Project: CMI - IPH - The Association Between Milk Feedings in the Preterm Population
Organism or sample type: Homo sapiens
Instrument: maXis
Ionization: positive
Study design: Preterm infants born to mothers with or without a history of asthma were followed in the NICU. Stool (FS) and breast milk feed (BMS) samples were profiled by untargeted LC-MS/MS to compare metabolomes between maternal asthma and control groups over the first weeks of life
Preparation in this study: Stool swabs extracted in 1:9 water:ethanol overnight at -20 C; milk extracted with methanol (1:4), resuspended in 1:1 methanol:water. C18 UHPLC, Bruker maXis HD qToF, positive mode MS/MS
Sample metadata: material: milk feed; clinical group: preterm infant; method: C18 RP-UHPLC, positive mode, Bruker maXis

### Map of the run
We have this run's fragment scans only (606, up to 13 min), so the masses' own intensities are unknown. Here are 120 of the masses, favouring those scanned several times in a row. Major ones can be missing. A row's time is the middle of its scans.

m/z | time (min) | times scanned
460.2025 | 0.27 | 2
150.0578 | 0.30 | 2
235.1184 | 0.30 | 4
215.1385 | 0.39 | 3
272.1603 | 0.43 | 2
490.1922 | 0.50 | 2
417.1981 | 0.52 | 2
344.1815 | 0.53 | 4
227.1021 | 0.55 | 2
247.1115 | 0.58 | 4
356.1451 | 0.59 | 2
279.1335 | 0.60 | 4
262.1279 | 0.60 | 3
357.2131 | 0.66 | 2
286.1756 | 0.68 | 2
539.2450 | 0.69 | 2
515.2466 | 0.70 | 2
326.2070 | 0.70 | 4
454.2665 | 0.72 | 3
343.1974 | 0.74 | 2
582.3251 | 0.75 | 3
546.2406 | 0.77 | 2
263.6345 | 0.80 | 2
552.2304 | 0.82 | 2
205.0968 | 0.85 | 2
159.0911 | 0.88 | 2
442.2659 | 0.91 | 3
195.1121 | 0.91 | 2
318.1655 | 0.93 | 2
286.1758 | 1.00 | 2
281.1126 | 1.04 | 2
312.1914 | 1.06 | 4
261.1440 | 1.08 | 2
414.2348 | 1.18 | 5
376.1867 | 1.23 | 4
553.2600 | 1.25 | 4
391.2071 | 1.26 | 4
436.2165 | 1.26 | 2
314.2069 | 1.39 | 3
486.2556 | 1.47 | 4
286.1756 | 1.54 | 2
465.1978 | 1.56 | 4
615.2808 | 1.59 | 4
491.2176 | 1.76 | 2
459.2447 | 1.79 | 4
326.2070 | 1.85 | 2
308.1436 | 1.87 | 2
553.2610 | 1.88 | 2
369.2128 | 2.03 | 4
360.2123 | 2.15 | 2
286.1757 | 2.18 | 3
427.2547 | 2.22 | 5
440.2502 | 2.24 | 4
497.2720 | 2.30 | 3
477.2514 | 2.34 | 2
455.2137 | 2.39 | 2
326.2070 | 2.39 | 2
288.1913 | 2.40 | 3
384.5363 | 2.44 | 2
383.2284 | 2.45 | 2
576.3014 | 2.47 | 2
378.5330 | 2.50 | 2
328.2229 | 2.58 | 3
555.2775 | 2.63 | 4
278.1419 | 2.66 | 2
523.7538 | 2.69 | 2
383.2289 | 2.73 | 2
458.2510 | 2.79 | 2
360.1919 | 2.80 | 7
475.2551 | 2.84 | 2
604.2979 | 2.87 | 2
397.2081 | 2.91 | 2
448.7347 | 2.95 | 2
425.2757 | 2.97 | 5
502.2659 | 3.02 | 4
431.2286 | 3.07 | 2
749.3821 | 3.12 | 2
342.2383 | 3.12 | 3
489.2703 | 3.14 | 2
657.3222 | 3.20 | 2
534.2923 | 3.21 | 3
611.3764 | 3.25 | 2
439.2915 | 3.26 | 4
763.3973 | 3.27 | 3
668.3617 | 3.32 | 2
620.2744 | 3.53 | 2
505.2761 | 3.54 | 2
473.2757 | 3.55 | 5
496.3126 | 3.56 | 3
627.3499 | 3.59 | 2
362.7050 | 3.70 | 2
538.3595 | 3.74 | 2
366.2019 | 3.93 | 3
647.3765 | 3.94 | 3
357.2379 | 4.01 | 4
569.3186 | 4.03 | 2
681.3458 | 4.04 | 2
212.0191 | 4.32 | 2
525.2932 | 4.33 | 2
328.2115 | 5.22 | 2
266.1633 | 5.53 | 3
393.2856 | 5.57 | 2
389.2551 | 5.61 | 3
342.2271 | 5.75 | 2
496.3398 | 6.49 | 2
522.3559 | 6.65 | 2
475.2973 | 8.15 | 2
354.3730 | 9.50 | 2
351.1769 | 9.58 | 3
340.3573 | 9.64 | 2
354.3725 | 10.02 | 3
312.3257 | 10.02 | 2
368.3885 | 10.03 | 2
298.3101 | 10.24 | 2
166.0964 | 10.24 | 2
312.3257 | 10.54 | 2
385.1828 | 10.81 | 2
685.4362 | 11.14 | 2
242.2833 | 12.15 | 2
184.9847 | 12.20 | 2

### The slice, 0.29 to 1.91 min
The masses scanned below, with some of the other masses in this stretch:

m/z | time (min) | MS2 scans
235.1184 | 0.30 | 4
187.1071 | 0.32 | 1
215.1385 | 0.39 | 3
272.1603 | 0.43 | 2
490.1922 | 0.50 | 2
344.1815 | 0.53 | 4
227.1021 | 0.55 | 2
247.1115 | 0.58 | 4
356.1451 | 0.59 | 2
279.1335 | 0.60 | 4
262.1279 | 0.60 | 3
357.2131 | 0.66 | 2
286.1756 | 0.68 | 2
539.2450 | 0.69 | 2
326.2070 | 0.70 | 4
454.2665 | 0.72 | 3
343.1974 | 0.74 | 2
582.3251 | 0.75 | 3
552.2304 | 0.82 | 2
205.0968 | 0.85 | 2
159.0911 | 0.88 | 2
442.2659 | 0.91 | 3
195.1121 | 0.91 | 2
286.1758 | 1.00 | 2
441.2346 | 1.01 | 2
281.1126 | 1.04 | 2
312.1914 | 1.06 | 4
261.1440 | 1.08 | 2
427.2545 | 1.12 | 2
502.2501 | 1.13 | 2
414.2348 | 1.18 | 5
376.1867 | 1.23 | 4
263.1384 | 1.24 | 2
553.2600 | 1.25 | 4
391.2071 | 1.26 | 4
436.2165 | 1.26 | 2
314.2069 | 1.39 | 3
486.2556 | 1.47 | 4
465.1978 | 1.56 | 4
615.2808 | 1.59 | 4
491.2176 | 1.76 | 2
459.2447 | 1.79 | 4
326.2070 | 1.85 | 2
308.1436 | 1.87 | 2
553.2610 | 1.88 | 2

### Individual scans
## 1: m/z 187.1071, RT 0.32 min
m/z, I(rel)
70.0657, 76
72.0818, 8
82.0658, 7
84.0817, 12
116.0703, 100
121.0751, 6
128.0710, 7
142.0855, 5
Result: Likely Alanyl-proline, CC(N)C(=O)N1CCCC1C(=O)O or a close isomer (C8H14N2O3, [M+H]+). Class: Carboxylic acids and derivatives.
Annotated peaks: 142.0855 = C7H12NO2+ loss of CH3NO; 128.0710 = C6H10NO2+ loss of C2H5NO; 121.0751 = C7H9N2+; 116.0703 = C5H10NO2+ loss of C3H5NO; 82.0658 = C5H8N+ loss of C3H7NO3; 70.0657 = C4H8N+ loss of C4H7NO3

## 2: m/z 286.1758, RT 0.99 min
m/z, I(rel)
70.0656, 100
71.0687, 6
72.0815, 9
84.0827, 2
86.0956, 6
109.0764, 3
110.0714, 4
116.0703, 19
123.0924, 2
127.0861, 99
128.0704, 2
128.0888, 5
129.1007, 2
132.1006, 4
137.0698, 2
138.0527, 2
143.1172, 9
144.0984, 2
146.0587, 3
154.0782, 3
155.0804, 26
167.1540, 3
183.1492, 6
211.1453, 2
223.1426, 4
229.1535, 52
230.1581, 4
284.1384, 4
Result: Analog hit: diprotin A | CCC(C)C(N)C(=O)N1CCCC1C(=O)NC(C(=O)O)C(C)CC | [M+H]+ | delta -56.0626 | -C4H8. Ion C13H24N3O4+, neutral C13H23N3O4. The formula is firmer than the structure.
Annotated peaks: 229.1535 = C11H21N2O3+ loss of C2H3NO; 183.1492 = C10H19N2O+ loss of C3H5NO3; 155.0804 = C7H11N2O2+ loss of C6H13NO2; 132.1006 = C6H14NO2+ loss of C7H10N2O2; 127.0861 = C6H11N2O+ loss of C7H13NO3; 116.0703 = C5H10NO2+ loss of C8H14N2O2; 86.0956 = C5H12N+; 72.0815 = C4H10N+; 70.0656 = C4H8N+

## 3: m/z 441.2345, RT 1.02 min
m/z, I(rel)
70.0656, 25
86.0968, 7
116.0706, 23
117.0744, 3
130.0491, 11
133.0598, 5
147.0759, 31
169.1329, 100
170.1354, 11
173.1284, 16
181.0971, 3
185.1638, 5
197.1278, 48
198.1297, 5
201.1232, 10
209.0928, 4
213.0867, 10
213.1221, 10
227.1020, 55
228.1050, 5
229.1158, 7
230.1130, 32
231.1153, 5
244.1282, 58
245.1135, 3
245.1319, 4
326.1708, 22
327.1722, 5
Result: Ion C20H33N4O7+, likely [M+H]+ of C20H32N4O7; structure open.
Ranked candidates for C20H32N4O7 [M+H]+: CC(C)C(NC(=O)C1CCCN1)C(=O)NC(CCC(=O)O)C(=O)N1CCCC1C(=O)O (in silico), p=14%; something else, p=86%
Annotated peaks: 326.1708 = C15H24N3O5+ loss of C5H9NO2; 244.1282 = C10H18N3O4+ loss of C10H15NO3; 230.1130 = C9H16N3O4+; 227.1020 = C10H15N2O4+; 213.1221 = C10H17N2O3+; 213.0867 = C9H13N2O4+; 201.1232 = C9H17N2O3+; 197.1278 = C10H17N2O2+; 185.1638 = C10H21N2O+; 173.1284 = C8H17N2O2+; 169.1329 = C9H17N2O+; 147.0759 = C5H11N2O3+; 133.0598 = C4H9N2O3+; 130.0491 = C5H8NO3+; 116.0706 = C5H10NO2+; 86.0968 = C5H12N+; 70.0656 = C4H8N+

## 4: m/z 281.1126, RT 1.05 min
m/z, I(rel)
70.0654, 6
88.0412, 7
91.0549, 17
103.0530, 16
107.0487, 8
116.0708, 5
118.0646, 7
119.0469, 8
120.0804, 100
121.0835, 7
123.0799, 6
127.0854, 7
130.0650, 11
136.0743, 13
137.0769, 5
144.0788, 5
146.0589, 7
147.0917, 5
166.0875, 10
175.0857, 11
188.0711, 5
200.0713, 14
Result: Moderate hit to Asp-Phe, NC(CC(=O)O)C(O)=NC(Cc1ccccc1)C(=O)O; C13H16N2O5 as [M+H]+. The formula is firmer than the structure. (Carboxylic acids and derivatives).
Annotated peaks: 175.0857 = C10H11N2O+ loss of C3H6O4; 130.0650 = C9H8N+ loss of C4H9NO5; 120.0804 = C8H10N+ loss of C5H7NO5; 107.0487 = C7H7O+ loss of C6H10N2O4; 103.0530 = C8H7+ loss of C5H10N2O5; 91.0549 = C7H7+ loss of C6H10N2O5

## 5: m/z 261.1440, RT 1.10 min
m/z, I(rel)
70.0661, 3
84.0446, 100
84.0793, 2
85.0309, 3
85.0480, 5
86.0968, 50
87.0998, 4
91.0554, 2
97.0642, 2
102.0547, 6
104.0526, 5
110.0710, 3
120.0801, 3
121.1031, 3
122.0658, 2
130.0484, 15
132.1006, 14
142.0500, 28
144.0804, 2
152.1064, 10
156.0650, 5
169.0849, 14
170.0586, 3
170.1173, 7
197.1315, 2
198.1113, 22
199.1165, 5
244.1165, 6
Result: Formula C11H20N2O5, ion [M+H]+. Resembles gamma-Glutamylleucine (CC(C)CC(NC(=O)CCC(N)C(=O)O)C(=O)O) but not peak for peak; possibly an isomer. (Organic acids and derivatives / Carboxylic acids and derivatives).
Annotated peaks: 198.1113 = C10H16NO3+ loss of CH5NO2; 170.1173 = C9H16NO2+ loss of C2H5NO3; 152.1064 = C9H14NO+ loss of C2H7NO4; 142.0500 = C6H8NO3+ loss of C5H13NO2; 132.1006 = C6H14NO2+ loss of C5H7NO3; 97.0642 = C6H9O+ loss of C5H12N2O4; 86.0968 = C5H12N+ loss of C6H9NO5; 84.0446 = C4H6NO+ loss of C7H15NO4

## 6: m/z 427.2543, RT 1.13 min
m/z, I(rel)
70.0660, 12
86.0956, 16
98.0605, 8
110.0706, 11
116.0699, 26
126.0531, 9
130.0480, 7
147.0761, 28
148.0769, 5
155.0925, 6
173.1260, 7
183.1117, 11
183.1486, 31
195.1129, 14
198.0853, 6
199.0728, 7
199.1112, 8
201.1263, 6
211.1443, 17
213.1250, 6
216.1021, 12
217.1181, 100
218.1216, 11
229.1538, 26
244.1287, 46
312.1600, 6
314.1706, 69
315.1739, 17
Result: Ion C20H35N4O6+, likely [M+H]+ of C20H34N4O6; structure open. Class: Polypeptides.
Ranked candidates for C20H34N4O6 [M+H]+: CCC(C)C(N)C(=O)N1CCCC1C(=O)N1CCCC1C(=O)NC(C(=O)O)C(C)O (in silico), p=6%; CC(C)CC(N)C(=O)N1CCCC1C(=O)N1CCCC1C(=O)NC(C(=O)O)C(C)O (in silico), p=5%; something else, p=89%
Annotated peaks: 314.1706 = C14H24N3O5+ loss of C6H11NO; 312.1600 = C19H22NO3+; 244.1287 = C10H18N3O4+ loss of C10H17NO2; 229.1538 = C11H21N2O3+ loss of C9H14N2O3; 217.1181 = C9H17N2O4+; 216.1021 = C13H14NO2+; 211.1443 = C11H19N2O2+; 201.1263 = C14H17O+; 199.1112 = C14H15O+; 195.1129 = C10H15N2O2+; 183.1486 = C10H19N2O+; 183.1117 = C9H15N2O2+; 155.0925 = C6H11N4O+; 147.0761 = C5H11N2O3+; 116.0699 = C5H10NO2+; 110.0706 = C5H8N3+; 98.0605 = C5H8NO+; 86.0956 = C5H12N+

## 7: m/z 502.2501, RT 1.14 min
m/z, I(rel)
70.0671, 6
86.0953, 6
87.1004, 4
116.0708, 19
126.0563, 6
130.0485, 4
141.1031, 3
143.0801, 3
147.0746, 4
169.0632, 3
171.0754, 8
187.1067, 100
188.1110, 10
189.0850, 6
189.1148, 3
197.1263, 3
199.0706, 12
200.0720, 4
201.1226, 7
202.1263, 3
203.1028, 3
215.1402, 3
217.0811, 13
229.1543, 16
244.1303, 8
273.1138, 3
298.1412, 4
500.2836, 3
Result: Ion C21H36N5O9+, likely [M+H]+ of C21H35N5O9; structure open.
Annotated peaks: 229.1543 = C11H21N2O3+; 217.0811 = C8H13N2O5+; 201.1226 = C9H17N2O3+; 199.0706 = C8H11N2O4+; 187.1067 = C8H15N2O3+; 171.0754 = C7H11N2O3+; 116.0708 = C5H10NO2+; 86.0953 = C5H12N+

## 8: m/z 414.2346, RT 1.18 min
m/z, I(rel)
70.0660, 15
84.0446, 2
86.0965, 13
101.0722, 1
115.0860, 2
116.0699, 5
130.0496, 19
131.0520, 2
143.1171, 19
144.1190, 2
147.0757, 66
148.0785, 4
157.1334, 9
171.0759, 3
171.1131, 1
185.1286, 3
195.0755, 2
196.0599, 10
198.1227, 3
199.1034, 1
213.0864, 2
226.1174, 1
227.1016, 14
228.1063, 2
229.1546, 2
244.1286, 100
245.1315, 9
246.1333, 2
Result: Ion C18H32N5O6+, likely [M+H]+ of C18H31N5O6; structure open. Class: Polypeptides.
Ranked candidates for C18H31N5O6 [M+H]+: CC(C)CC(NC(=O)CN)C(=O)N1CCCC1C(=O)NC(CCC(N)=O)C(=O)O (in silico), p=6%; CCC(C)C(NC(=O)CN)C(=O)N1CCCC1C(=O)NC(CCC(N)=O)C(=O)O (in silico), p=5%; something else, p=89%
Annotated peaks: 244.1286 = C10H18N3O4+ loss of C8H14N2O2; 227.1016 = C10H15N2O4+ loss of C8H17N3O2; 196.0599 = C9H10NO4+; 157.1334 = C8H17N2O+; 147.0757 = C5H11N2O3+; 143.1171 = C7H15N2O+; 130.0496 = C5H8NO3+; 116.0699 = C5H10NO2+; 86.0965 = C5H12N+

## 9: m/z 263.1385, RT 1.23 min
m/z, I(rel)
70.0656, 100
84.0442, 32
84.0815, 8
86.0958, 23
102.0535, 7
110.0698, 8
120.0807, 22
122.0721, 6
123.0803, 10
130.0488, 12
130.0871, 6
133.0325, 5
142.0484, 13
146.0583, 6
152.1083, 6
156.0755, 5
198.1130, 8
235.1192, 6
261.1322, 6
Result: Ion formula C14H19N2O3+; adduct and structure open. Class: Carboxylic acids and derivatives.
Annotated peaks: 198.1130 = C10H16NO3+ loss of C4H3N; 130.0488 = C5H8NO3+ loss of C9H11N; 123.0803 = C8H11O+ loss of C6H8N2O2; 120.0807 = C8H10N+ loss of C6H9NO3; 86.0958 = C5H12N+ loss of C9H7NO3; 84.0815 = C5H10N+ loss of C9H9NO3; 84.0442 = C4H6NO+ loss of C10H13NO2; 70.0656 = C4H8N+ loss of C10H11NO3

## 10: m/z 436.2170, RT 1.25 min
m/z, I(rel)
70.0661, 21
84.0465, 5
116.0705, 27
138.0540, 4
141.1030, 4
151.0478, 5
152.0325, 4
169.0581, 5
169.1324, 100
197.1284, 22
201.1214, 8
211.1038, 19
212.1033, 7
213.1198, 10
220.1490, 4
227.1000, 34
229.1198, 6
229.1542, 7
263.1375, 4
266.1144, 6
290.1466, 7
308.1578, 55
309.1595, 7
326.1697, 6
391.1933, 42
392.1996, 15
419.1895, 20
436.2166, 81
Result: Elutes with scan 8, and together they fit one molecule, C18H31N5O6, as [M+H]+ there and [M+Na]+ here. That would make the ion C18H31N5NaO6+.
Annotated peaks: 436.2166 = C18H31N5NaO6+ (precursor); 419.1895 = C18H28N4NaO6+ loss of NH3; 391.1933 = C17H28N4NaO5+ loss of CH3NO; 326.1697 = C15H24N3O5+ loss of C3H7N2NaO; 263.1375 = C14H19N2O3+ loss of C4H12N3NaO3; 229.1198 = C13H18NaO2+; 227.1000 = C8H16N2NaO4+; 169.1324 = C9H17N2O+; 169.0581 = C5H10N2NaO3+; 151.0478 = C5H8N2NaO2+; 138.0540 = C7H8NO2+; 116.0705 = C5H10NO2+

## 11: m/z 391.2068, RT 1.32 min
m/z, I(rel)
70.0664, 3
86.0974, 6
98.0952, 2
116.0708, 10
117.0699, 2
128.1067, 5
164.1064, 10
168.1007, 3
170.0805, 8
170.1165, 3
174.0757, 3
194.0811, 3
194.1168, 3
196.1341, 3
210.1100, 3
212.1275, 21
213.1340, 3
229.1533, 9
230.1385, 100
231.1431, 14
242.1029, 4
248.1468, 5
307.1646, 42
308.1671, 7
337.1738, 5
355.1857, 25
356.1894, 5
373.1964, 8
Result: Ion C17H31N2O8+, likely [M+H]+ of C17H30N2O8; structure open. Class: Carboxylic acids and derivatives.
Ranked candidates for C17H30N2O8 [M+H]+: CC(C)CC(NCC(=O)C(O)C(O)C(O)CO)C(=O)N1CCCC1C(=O)O (in silico), p=17%; CCC(C)C(NCC(=O)C(O)C(O)C(O)CO)C(=O)N1CCCC1C(=O)O (in silico), p=3%; something else, p=80%
Annotated peaks: 373.1964 = C17H29N2O7+ loss of H2O; 355.1857 = C17H27N2O6+ loss of 2 H2O; 337.1738 = C17H25N2O5+ loss of 3 H2O; 307.1646 = C16H23N2O4+; 230.1385 = C11H20NO4+ loss of C6H11NO4; 229.1533 = C11H21N2O3+ loss of C6H10O5; 212.1275 = C11H18NO3+ loss of C6H13NO5; 170.0805 = C8H12NO3+; 164.1064 = C10H14NO+; 128.1067 = C7H14NO+; 116.0708 = C5H10NO2+

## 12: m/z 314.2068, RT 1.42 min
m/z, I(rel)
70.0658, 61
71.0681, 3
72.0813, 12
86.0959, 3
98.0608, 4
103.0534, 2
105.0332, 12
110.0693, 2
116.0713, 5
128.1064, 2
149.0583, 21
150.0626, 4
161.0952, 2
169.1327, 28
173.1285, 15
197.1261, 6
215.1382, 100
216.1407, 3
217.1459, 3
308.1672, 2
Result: Ion C15H28N3O4+, likely [M+H]+ of C15H27N3O4; structure open.
Ranked candidates for C15H27N3O4 [M+H]+: Val-Val-Pro, CC(C)C(N)C(=O)NC(C(=O)N1CCCC1C(=O)O)C(C)C, p=19%; Val-Pro-Val, CC(C)C(N)C(=O)N1CCCC1C(=O)NC(C(=O)O)C(C)C, p=14%; Pro-Val-Val, CC(C)C(NC(=O)C(NC(=O)C1CCCN1)C(C)C)C(=O)O, p=5%; something else, p=62%
Annotated peaks: 215.1382 = C10H19N2O3+ loss of C5H9NO; 173.1285 = C8H17N2O2+ loss of C7H11NO2; 169.1327 = C9H17N2O+ loss of C6H11NO3; 116.0713 = C5H10NO2+ loss of C10H18N2O2; 105.0332 = C7H5O+; 72.0813 = C4H10N+; 70.0658 = C4H8N+

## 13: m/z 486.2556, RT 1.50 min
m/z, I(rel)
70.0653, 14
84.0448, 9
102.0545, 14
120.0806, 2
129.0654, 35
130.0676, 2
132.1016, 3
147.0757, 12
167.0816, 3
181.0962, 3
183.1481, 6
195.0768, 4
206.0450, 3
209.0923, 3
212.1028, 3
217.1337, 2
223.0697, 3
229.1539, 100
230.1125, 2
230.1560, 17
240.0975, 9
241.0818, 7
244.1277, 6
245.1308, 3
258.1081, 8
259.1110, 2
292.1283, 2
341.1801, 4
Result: Ion C21H36N5O8+, likely [M+H]+ of C21H35N5O8; structure open.
Annotated peaks: 258.1081 = C10H16N3O5+; 244.1277 = C10H18N3O4+; 241.0818 = C10H13N2O5+; 240.0975 = C10H14N3O4+; 229.1539 = C11H21N2O3+; 183.1481 = C10H19N2O+; 147.0757 = C5H11N2O3+; 129.0654 = C5H9N2O2+; 102.0545 = C4H8NO2+; 84.0448 = C4H6NO+; 70.0653 = C4H8N+

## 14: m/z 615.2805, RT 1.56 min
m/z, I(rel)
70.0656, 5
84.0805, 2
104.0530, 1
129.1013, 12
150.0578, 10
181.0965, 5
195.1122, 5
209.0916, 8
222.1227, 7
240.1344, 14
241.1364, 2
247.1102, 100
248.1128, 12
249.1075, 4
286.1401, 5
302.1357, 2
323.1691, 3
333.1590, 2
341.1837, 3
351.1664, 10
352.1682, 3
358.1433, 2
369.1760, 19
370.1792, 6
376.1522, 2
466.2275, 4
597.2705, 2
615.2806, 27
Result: Ion C26H43N6O9S+, likely [M+H]+ of C26H42N6O9S; structure open. Class: Polypeptides.
Ranked candidates for C26H42N6O9S [M+H]+: CSCCC(NC(=O)C1CCCN1C(=O)C(CCC(=O)O)NC(=O)C(CCCCN)NC(=O)C1CCC(=O)N1)C(=O)O (in silico), p=23%; something else, p=77%
Annotated peaks: 615.2806 = C26H43N6O9S+ (precursor); 369.1760 = C16H25N4O6+; 351.1664 = C16H23N4O5+; 240.1344 = C11H18N3O3+; 222.1227 = C11H16N3O2+; 209.0916 = C10H13N2O3+; 195.1122 = C10H15N2O2+; 181.0965 = C9H13N2O2+; 150.0578 = C5H12NO2S+; 129.1013 = C6H13N2O+; 70.0656 = C4H8N+

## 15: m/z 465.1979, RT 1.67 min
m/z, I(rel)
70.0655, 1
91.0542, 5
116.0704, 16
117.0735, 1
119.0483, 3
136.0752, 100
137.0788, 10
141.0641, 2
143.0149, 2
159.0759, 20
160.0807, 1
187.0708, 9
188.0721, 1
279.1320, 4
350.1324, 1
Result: Ion C21H29N4O8+, likely [M+H]+ of C21H28N4O8; structure open.
Annotated peaks: 279.1320 = C14H19N2O4+ loss of C7H10N2O4; 187.0708 = C7H11N2O4+; 159.0759 = C6H11N2O3+; 136.0752 = C8H10NO+; 116.0704 = C5H10NO2+; 91.0542 = C7H7+

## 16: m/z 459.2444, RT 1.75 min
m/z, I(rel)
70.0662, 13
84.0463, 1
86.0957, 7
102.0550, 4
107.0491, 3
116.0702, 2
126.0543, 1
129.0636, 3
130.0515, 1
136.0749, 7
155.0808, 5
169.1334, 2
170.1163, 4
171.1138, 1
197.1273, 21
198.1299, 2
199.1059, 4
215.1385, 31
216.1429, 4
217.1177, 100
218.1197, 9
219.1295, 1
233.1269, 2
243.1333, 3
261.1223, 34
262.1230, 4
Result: Ion C20H35N4O8+, likely [M+H]+ of C20H34N4O8; structure open. Class: Polypeptides.
Ranked candidates for C20H34N4O8 [M+H]+: CCC(C)C(NC(=O)C(N)CCC(=O)O)C(=O)N1CCCC1C(=O)NC(C(=O)O)C(C)O (in silico), p=9%; CC(C)CC(NC(=O)C(N)CCC(=O)O)C(=O)N1CCCC1C(=O)NC(C(=O)O)C(C)O (in silico), p=6%; something else, p=85%
Annotated peaks: 217.1177 = C9H17N2O4+; 215.1385 = C10H19N2O3+; 197.1273 = C10H17N2O2+; 170.1163 = C9H16NO2+; 155.0808 = C7H11N2O2+; 136.0749 = C8H10NO+; 86.0957 = C5H12N+

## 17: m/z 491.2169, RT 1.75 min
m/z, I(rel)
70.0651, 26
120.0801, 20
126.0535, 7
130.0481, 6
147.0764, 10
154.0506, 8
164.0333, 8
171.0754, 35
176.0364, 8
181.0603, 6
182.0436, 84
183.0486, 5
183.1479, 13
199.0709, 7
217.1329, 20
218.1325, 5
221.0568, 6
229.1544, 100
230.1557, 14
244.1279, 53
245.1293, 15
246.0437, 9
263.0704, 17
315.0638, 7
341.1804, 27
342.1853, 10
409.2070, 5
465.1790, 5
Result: Ion C20H35N4O8S+, likely [M+H]+ of C20H34N4O8S; structure open. Class: Polypeptides.
Annotated peaks: 409.2070 = C19H29N4O6+; 315.0638 = C12H15N2O6S+ loss of C8H20N2O2; 246.0437 = C9H12NO5S+; 244.1279 = C10H18N3O4+; 229.1544 = C11H21N2O3+; 218.1325 = C9H20N3OS+; 217.1329 = C13H17N2O+; 199.0709 = C8H11N2O4+; 183.1479 = C10H19N2O+; 182.0436 = C8H8NO4+; 181.0603 = C8H9N2O3+; 171.0754 = C7H11N2O3+; 164.0333 = C8H6NO3+; 147.0764 = C5H11N2O3+; 120.0801 = C8H10N+; 70.0651 = C4H8N+

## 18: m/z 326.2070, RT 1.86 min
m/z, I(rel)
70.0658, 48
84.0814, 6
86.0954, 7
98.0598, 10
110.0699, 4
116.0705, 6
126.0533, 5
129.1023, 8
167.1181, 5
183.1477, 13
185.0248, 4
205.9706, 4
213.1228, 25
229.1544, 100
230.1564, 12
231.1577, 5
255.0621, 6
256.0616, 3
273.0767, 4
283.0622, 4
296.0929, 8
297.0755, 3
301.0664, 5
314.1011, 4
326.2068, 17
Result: Ion C16H28N3O4+, likely [M+H]+ of C16H27N3O4; structure open. Class: Polypeptides.
Ranked candidates for C16H27N3O4 [M+H]+: Pro-Pro-Ile, CCC(C)C(NC(=O)C1CCCN1C(=O)C1CCCN1)C(=O)O, p=25%; Pro-Pro-Leu, CC(C)CC(NC(=O)C1CCCN1C(=O)C1CCCN1)C(=O)O, p=3%; something else, p=72%
Annotated peaks: 326.2068 = C16H28N3O4+ (precursor); 229.1544 = C11H21N2O3+ loss of C5H7NO; 213.1228 = C10H17N2O3+ loss of C6H11NO; 183.1477 = C10H19N2O+ loss of C6H9NO3; 167.1181 = C9H15N2O+ loss of C7H13NO3; 129.1023 = C6H13N2O+ loss of C10H15NO3; 116.0705 = C5H10NO2+; 98.0598 = C5H8NO+; 86.0954 = C5H12N+; 84.0814 = C5H10N+; 70.0658 = C4H8N+

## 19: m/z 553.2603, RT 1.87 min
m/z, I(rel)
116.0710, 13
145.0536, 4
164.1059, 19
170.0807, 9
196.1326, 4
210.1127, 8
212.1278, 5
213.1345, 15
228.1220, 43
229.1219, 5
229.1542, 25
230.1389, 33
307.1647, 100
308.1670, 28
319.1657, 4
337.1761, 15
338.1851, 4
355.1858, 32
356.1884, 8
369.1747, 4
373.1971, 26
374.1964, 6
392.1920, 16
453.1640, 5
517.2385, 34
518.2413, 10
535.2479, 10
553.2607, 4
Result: Tentative composition C23H41N2O13+.
Annotated peaks: 553.2607 = C23H41N2O13+ (precursor); 535.2479 = C23H39N2O12+ loss of H2O; 517.2385 = C23H37N2O11+ loss of 2 H2O; 392.1920 = C17H30NO9+ loss of C6H11NO4; 374.1964 = C21H28NO5+; 373.1971 = C17H29N2O7+ loss of C6H12O6; 355.1858 = C17H27N2O6+ loss of C6H14O7; 230.1389 = C11H20NO4+; 229.1542 = C11H21N2O3+; 229.1219 = C15H17O2+; 228.1220 = C11H18NO4+; 212.1278 = C11H18NO3+; 210.1127 = C11H16NO3+; 196.1326 = C11H18NO2+; 170.0807 = C8H12NO3+; 164.1059 = C10H14NO+; 116.0710 = C5H10NO2+

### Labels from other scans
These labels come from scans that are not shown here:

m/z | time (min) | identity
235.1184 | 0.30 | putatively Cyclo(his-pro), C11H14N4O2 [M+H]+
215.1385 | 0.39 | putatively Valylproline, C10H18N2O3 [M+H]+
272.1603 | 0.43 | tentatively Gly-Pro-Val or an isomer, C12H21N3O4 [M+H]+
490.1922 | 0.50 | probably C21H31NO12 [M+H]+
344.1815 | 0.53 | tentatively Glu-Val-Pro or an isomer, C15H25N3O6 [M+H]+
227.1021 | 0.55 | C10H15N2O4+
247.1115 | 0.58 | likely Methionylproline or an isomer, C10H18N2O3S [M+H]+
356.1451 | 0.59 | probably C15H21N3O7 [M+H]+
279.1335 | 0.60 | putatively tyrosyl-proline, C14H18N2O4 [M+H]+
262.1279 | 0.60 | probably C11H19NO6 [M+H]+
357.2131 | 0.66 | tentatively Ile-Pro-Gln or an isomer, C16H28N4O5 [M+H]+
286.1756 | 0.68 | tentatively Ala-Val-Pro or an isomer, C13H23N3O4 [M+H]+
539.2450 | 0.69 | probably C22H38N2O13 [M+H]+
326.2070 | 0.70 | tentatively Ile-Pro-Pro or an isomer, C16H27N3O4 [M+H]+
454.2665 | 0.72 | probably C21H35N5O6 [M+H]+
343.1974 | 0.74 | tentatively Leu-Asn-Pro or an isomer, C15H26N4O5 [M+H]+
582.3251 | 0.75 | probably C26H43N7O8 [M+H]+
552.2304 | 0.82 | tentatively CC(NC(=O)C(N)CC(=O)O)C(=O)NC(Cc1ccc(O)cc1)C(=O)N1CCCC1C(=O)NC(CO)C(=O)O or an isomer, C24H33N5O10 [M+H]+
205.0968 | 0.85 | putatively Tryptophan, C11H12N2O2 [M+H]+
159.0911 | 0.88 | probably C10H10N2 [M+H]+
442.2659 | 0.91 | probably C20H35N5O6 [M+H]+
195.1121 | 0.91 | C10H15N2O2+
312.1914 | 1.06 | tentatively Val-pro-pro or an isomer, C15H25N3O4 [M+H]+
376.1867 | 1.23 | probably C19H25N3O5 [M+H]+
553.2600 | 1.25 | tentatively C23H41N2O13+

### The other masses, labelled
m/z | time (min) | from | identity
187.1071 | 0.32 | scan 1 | likely Alanyl-proline or an isomer, C8H14N2O3 [M+H]+
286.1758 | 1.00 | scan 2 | probably C13H23N3O4 [M+H]+
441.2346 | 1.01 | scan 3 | probably C20H32N4O7 [M+H]+
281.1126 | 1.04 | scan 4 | tentatively Asp-Phe or an isomer, C13H16N2O5 [M+H]+
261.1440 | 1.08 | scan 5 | tentatively gamma-Glutamylleucine or an isomer, C11H20N2O5 [M+H]+
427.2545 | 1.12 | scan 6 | probably C20H34N4O6 [M+H]+
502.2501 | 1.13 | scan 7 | probably C21H35N5O9 [M+H]+
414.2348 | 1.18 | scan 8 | probably C18H31N5O6 [M+H]+
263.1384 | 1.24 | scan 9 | C14H19N2O3+
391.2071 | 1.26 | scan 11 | probably C17H30N2O8 [M+H]+
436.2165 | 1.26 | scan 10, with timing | probably [M+Na]+ of the molecule that gives 414.2348 (C18H31N5O6)
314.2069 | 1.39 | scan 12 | probably C15H27N3O4 [M+H]+
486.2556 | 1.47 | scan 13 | probably C21H35N5O8 [M+H]+
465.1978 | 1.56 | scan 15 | probably C21H28N4O8 [M+H]+
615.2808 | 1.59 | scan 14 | probably C26H42N6O9S [M+H]+
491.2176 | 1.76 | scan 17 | probably C20H34N4O8S [M+H]+
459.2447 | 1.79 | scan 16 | probably C20H34N4O8 [M+H]+
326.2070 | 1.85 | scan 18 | probably C16H27N3O4 [M+H]+
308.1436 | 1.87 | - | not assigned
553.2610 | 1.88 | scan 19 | tentatively C23H41N2O13+

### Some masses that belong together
- At 1.18 min, 2 masses probably come from one molecule, C18H31N5O6: 414.2348 [M+H]+ and 436.2165 [M+Na]+.